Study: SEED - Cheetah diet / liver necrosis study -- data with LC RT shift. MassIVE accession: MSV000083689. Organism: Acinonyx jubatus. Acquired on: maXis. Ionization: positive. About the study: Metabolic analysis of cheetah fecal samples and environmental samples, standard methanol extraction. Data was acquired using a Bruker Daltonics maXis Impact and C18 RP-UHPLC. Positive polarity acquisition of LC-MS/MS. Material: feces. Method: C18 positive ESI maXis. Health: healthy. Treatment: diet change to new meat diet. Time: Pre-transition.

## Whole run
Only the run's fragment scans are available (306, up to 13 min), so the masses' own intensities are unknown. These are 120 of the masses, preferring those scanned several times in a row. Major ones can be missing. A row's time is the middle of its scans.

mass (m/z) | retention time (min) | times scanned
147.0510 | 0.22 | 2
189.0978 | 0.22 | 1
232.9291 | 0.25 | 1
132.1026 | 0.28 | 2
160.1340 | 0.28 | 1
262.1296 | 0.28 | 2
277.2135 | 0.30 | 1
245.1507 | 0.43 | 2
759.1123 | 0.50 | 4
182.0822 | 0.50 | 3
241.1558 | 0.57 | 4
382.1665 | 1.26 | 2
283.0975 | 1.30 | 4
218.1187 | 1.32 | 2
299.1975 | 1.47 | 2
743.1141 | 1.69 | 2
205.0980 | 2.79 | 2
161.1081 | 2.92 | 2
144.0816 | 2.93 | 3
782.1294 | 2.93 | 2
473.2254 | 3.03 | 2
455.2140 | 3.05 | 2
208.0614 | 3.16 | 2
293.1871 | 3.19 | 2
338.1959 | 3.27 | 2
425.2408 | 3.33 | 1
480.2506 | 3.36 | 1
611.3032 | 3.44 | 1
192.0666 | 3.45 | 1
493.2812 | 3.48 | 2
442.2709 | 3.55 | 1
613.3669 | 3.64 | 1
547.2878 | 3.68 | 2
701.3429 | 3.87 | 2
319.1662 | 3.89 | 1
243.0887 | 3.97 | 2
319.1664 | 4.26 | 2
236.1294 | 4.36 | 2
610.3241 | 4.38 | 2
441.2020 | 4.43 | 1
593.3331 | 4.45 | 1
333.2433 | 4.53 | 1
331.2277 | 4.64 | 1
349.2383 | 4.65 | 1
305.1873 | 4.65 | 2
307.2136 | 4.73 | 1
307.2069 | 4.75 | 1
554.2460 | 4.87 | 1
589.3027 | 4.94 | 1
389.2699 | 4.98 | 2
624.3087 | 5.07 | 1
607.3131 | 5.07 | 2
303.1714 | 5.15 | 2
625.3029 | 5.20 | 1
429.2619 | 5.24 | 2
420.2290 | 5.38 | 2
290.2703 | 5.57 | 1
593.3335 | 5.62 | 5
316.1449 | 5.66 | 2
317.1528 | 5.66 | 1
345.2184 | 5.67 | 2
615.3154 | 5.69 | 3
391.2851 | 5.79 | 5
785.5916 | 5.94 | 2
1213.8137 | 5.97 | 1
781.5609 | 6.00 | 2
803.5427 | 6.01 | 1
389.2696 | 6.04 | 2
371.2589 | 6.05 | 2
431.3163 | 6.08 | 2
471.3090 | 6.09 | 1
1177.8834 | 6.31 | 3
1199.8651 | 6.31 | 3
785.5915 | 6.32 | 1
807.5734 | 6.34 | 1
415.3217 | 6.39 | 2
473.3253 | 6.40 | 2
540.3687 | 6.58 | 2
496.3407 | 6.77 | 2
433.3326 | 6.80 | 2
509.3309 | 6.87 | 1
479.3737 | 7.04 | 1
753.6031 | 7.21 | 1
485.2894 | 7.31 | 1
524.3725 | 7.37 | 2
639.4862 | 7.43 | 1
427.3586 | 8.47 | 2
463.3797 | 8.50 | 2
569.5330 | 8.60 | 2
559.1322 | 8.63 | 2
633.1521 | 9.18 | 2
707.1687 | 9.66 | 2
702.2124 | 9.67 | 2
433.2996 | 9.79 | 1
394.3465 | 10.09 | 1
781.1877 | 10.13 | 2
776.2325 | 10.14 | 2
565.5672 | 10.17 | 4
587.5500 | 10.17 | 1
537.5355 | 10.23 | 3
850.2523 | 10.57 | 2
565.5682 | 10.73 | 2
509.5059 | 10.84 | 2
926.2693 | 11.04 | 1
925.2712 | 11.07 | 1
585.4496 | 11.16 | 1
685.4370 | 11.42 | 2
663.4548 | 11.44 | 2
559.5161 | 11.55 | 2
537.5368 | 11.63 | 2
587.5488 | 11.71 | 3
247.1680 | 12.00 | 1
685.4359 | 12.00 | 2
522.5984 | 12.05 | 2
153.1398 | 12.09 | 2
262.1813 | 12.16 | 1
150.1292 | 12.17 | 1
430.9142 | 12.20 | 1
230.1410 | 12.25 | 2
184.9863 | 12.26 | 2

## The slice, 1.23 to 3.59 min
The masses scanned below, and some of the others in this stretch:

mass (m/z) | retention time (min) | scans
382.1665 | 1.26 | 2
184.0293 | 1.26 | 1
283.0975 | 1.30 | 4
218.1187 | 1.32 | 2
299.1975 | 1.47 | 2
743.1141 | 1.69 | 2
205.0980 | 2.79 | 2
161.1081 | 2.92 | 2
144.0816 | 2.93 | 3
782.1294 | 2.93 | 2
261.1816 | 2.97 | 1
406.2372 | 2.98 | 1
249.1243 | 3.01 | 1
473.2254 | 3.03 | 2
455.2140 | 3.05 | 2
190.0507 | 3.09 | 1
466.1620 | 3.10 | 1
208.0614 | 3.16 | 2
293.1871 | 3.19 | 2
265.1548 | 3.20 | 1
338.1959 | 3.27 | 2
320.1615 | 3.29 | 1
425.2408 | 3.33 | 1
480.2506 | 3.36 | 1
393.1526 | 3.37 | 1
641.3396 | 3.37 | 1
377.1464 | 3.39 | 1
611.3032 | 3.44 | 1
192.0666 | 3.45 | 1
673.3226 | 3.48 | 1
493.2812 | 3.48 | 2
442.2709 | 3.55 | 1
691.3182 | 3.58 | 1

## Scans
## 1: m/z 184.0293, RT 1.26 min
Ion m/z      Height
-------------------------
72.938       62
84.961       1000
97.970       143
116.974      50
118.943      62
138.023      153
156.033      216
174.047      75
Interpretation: Reads as inorganic or metal-containing ion.

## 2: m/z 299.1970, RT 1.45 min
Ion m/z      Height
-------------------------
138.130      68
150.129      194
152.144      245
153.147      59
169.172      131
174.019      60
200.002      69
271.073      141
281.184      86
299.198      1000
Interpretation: The ion is C15H27N2O4+. This scan alone may not settle the call.

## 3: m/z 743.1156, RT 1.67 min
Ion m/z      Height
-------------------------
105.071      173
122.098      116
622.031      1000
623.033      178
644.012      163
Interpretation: By mass alone: 122.098 C8H12N+, 105.071 C8H9+.

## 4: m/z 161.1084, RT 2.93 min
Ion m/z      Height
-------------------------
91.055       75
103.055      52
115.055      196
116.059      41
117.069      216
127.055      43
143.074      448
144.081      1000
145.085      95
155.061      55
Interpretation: [M+H]+ of C10H12N2, probably Tryptamine, NCCc1c[nH]c2ccccc12.
Peak formulas, by exact mass:
- m/z 91.055 C7H7+
- m/z 103.055 C8H7+
- m/z 115.055 C9H7+
- m/z 117.069 C9H9+
- m/z 144.081 C10H10N+
Candidates for C10H12N2 [M+H]+, with the chance of each:
- Tryptamine, NCCc1c[nH]c2ccccc12: 83%
- none of these: 17%

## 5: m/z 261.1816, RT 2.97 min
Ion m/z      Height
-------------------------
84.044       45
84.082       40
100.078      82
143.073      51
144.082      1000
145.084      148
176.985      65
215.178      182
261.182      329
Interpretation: Ion formula probably C12H25N2O4+. This scan alone may not settle the call.
Peak formulas, by exact mass:
- m/z 84.044 C4H6NO+
- m/z 84.082 C5H10N+
- m/z 144.082 C10H10N+
- m/z 215.178 C11H23N2O2+
- m/z 261.182 C12H25N2O4+ (precursor)

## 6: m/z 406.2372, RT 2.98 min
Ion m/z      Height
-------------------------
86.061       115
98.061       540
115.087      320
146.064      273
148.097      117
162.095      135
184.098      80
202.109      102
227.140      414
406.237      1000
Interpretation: Formula candidates: C18H36N3O5S+, score 0.13. By mass alone: 148.097 C6H14NO3+, 115.087 C5H11N2O+, 86.061 C4H8NO+.

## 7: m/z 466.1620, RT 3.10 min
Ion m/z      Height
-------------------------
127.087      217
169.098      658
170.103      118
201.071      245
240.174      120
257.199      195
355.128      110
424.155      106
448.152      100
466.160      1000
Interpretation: Formula candidates: C19H29N3NaO7S+, score 0.09. Neutral losses: H2O to 448.152, C2H2O to 424.155.

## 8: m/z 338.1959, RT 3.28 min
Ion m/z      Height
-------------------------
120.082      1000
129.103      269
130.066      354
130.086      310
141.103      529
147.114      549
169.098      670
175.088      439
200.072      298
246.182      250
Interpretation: Ion formula probably C16H29NNaO5+. This ion alone may not settle the call.

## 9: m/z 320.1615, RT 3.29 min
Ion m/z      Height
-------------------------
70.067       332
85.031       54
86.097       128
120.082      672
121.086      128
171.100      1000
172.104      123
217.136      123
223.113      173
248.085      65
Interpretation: Tentatively Pro-Phe-Gly, O=C(O)CNC(=O)C(Cc1ccccc1)NC(=O)C1CCCN1 or a related isomer (C16H21N3O4, [M+H]+).
Peak formulas, by exact mass:
- m/z 70.067 C4H8N+
- m/z 86.097 C5H12N+
- m/z 120.082 C8H10N+
- m/z 217.136 C13H17N2O+

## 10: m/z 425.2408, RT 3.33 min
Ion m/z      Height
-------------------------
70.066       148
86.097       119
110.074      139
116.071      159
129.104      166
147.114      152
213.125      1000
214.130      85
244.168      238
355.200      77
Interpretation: The ion is C20H33N4O6+. This scan alone may not settle the call.
Peak formulas, by exact mass:
- m/z 70.066 C4H8N+
- m/z 86.097 C5H12N+
- m/z 116.071 C5H10NO2+
- m/z 129.104 C6H13N2O+
- m/z 147.114 C6H15N2O2+
- m/z 213.125 C10H17N2O3+
- m/z 355.200 C16H27N4O5+

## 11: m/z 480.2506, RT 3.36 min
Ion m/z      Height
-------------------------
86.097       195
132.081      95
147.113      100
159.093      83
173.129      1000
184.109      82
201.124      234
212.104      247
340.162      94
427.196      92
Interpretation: By mass alone: 147.113 C6H15N2O2+, 132.081 C9H10N+, 86.097 C5H12N+. Commonly read as 86.097 (leucine or isoleucine immonium), though other structures fit.

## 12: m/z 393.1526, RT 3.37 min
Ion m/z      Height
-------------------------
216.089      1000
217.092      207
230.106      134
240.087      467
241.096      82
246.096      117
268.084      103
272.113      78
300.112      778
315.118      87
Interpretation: Tentatively COC(=O)NC(C(=O)OC)C(O)Cc1c(C)nc2n(C)c3nc[nH]c3c(=O)n12 (C16H20N6O6, [M+H]+). Class: Carboxylic acids and derivatives.
Peak formulas, by exact mass:
- m/z 230.106 C11H12N5O+
- m/z 240.087 C11H14NO5+
- m/z 300.112 C14H14N5O3+
Candidates for C16H20N6O6 [M+H]+, with the chance of each:
- COC(=O)NC(C(=O)OC)C(O)Cc1c(C)nc2n(C)c3nc[nH]c3c(=O)n12: 65%
- COC(=O)NC(CC(O)c1c(C)nc2n(C)c3nc[nH]c3c(=O)n12)C(=O)OC (in silico): 3%
- none of these: 32%

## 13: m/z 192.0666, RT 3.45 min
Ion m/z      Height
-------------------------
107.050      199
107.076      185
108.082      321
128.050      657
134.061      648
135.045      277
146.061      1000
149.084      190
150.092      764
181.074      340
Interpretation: C10H10NO3+; most likely C10H9NO3 as [M+H]+. No structure assigned.
Peak formulas, by exact mass:
- m/z 107.050 C7H7O+
- m/z 108.082 C7H10N+
- m/z 128.050 C9H6N+
- m/z 134.061 C8H8NO+
- m/z 135.045 C8H7O2+
- m/z 146.061 C9H8NO+

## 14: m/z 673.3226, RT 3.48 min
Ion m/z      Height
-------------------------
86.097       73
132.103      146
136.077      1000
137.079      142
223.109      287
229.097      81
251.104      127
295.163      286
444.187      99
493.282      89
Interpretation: By mass alone: 136.077 C8H10NO+, 86.097 C5H12N+. Commonly read as 136.077 (tyrosine immonium), though other structures fit.

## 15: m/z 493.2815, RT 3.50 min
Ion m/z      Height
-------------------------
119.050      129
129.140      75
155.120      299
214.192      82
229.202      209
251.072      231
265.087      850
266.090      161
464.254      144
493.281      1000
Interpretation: Tentatively O=C1C2c3cc(ccc3OC2c2ccc(O)cc2)C2CC(O)=NCCCN1CCCCNCCCN2 or a related isomer (C28H36N4O4, [M+H]+).
Peak formulas, by exact mass:
- m/z 119.050 C8H7O+
- m/z 129.140 C7H17N2+
- m/z 155.120 C8H15N2O+
- m/z 214.192 C11H24N3O+
- m/z 229.202 C11H25N4O+
- m/z 251.072 C16H11O3+
- m/z 265.087 C17H13O3+
- m/z 464.254 C27H34N3O4+
- m/z 493.281 C28H37N4O4+ (precursor)
Candidates for C28H36N4O4 [M+H]+, with the chance of each:
- O=C1C2c3cc(ccc3OC2c2ccc(O)cc2)C2CC(O)=NCCCN1CCCCNCCCN2: 35%
- O=C1CC2NCCCNCCCCN(CCCN1)C(=O)C=Cc1ccc(O)c(c1)Oc1ccc2cc1: 12%
- O=C1CC2NCCCNCCCCN(CCCN1)C(=O)C1c3c(cccc32)OC1c1ccc(O)cc1: 11%
- O=C1CC2NCCCCNCCCN(CCCN1)C(=O)C1c3cc2ccc3OC1c1ccc(O)cc1: 6%
- none of these: 36%

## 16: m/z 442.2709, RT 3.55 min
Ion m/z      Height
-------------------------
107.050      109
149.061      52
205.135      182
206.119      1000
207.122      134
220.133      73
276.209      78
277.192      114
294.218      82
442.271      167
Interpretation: C25H36N3O4+; most likely C25H35N3O4 as [M+H]+. No structure assigned.
Peak formulas, by exact mass:
- m/z 107.050 C7H7O+
- m/z 149.061 C9H9O2+
- m/z 205.135 C12H17N2O+
- m/z 206.119 C12H16NO2+
- m/z 220.133 C13H18NO2+
- m/z 276.209 C16H26N3O+
- m/z 277.192 C16H25N2O2+
- m/z 294.218 C16H28N3O2+
- m/z 442.271 C25H36N3O4+ (precursor)
Candidates for C25H35N3O4 [M+H]+, with the chance of each:
- NCCCCN(CCCNC(=O)CCc1ccc(O)cc1)C(=O)CCc1ccc(O)cc1 (in silico): 11%
- O=C(CCc1ccc(O)cc1)NCCCCNCCCNC(=O)CCc1ccc(O)cc1 (in silico): 5%
- none of these: 84%

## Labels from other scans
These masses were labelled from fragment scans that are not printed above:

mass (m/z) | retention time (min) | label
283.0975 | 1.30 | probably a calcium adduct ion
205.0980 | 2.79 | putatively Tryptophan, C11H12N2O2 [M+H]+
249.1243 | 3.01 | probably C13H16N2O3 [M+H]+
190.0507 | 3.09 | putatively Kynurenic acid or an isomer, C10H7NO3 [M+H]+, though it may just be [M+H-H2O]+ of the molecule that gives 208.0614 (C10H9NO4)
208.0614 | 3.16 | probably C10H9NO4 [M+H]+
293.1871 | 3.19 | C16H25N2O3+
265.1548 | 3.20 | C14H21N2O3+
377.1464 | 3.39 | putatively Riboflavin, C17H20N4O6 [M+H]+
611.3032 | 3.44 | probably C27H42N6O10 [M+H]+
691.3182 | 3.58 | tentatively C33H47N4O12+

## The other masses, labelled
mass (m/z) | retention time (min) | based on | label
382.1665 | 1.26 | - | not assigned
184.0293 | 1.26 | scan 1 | probably an inorganic or metal-containing ion
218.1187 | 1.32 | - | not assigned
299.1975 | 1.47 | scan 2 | probably C15H27N2O4+
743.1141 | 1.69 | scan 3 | not assigned
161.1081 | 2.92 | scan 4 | likely Tryptamine, C10H12N2 [M+H]+
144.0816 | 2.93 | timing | probably [M+H-NH3]+ of the molecule that gives 161.1081 (likely Tryptamine)
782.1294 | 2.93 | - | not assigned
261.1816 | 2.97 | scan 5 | tentatively C12H25N2O4+
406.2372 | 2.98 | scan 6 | not assigned
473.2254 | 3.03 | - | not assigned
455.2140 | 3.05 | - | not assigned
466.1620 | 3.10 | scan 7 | not assigned
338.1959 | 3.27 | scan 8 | tentatively C16H29NNaO5+
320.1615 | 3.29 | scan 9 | tentatively Pro-Phe-Gly or an isomer, C16H21N3O4 [M+H]+
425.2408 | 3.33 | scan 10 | probably C20H33N4O6+
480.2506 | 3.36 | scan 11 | not assigned
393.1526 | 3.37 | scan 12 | tentatively COC(=O)NC(C(=O)OC)C(O)Cc1c(C)nc2n(C)c3nc[nH]c3c(=O)n12, C16H20N6O6 [M+H]+
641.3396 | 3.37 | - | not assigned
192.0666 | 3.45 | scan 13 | probably C10H9NO3 [M+H]+
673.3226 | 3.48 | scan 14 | not assigned
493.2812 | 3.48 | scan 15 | tentatively O=C1C2c3cc(ccc3OC2c2ccc(O)cc2)C2CC(O)=NCCCN1CCCCNCCCN2 or an isomer, C28H36N4O4 [M+H]+
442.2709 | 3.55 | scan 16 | probably C25H35N3O4 [M+H]+

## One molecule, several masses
- At 2.92 min, 2 masses probably come from one molecule, likely Tryptamine (C10H12N2): 161.1081 [M+H]+ and 144.0816 [M+H-NH3]+.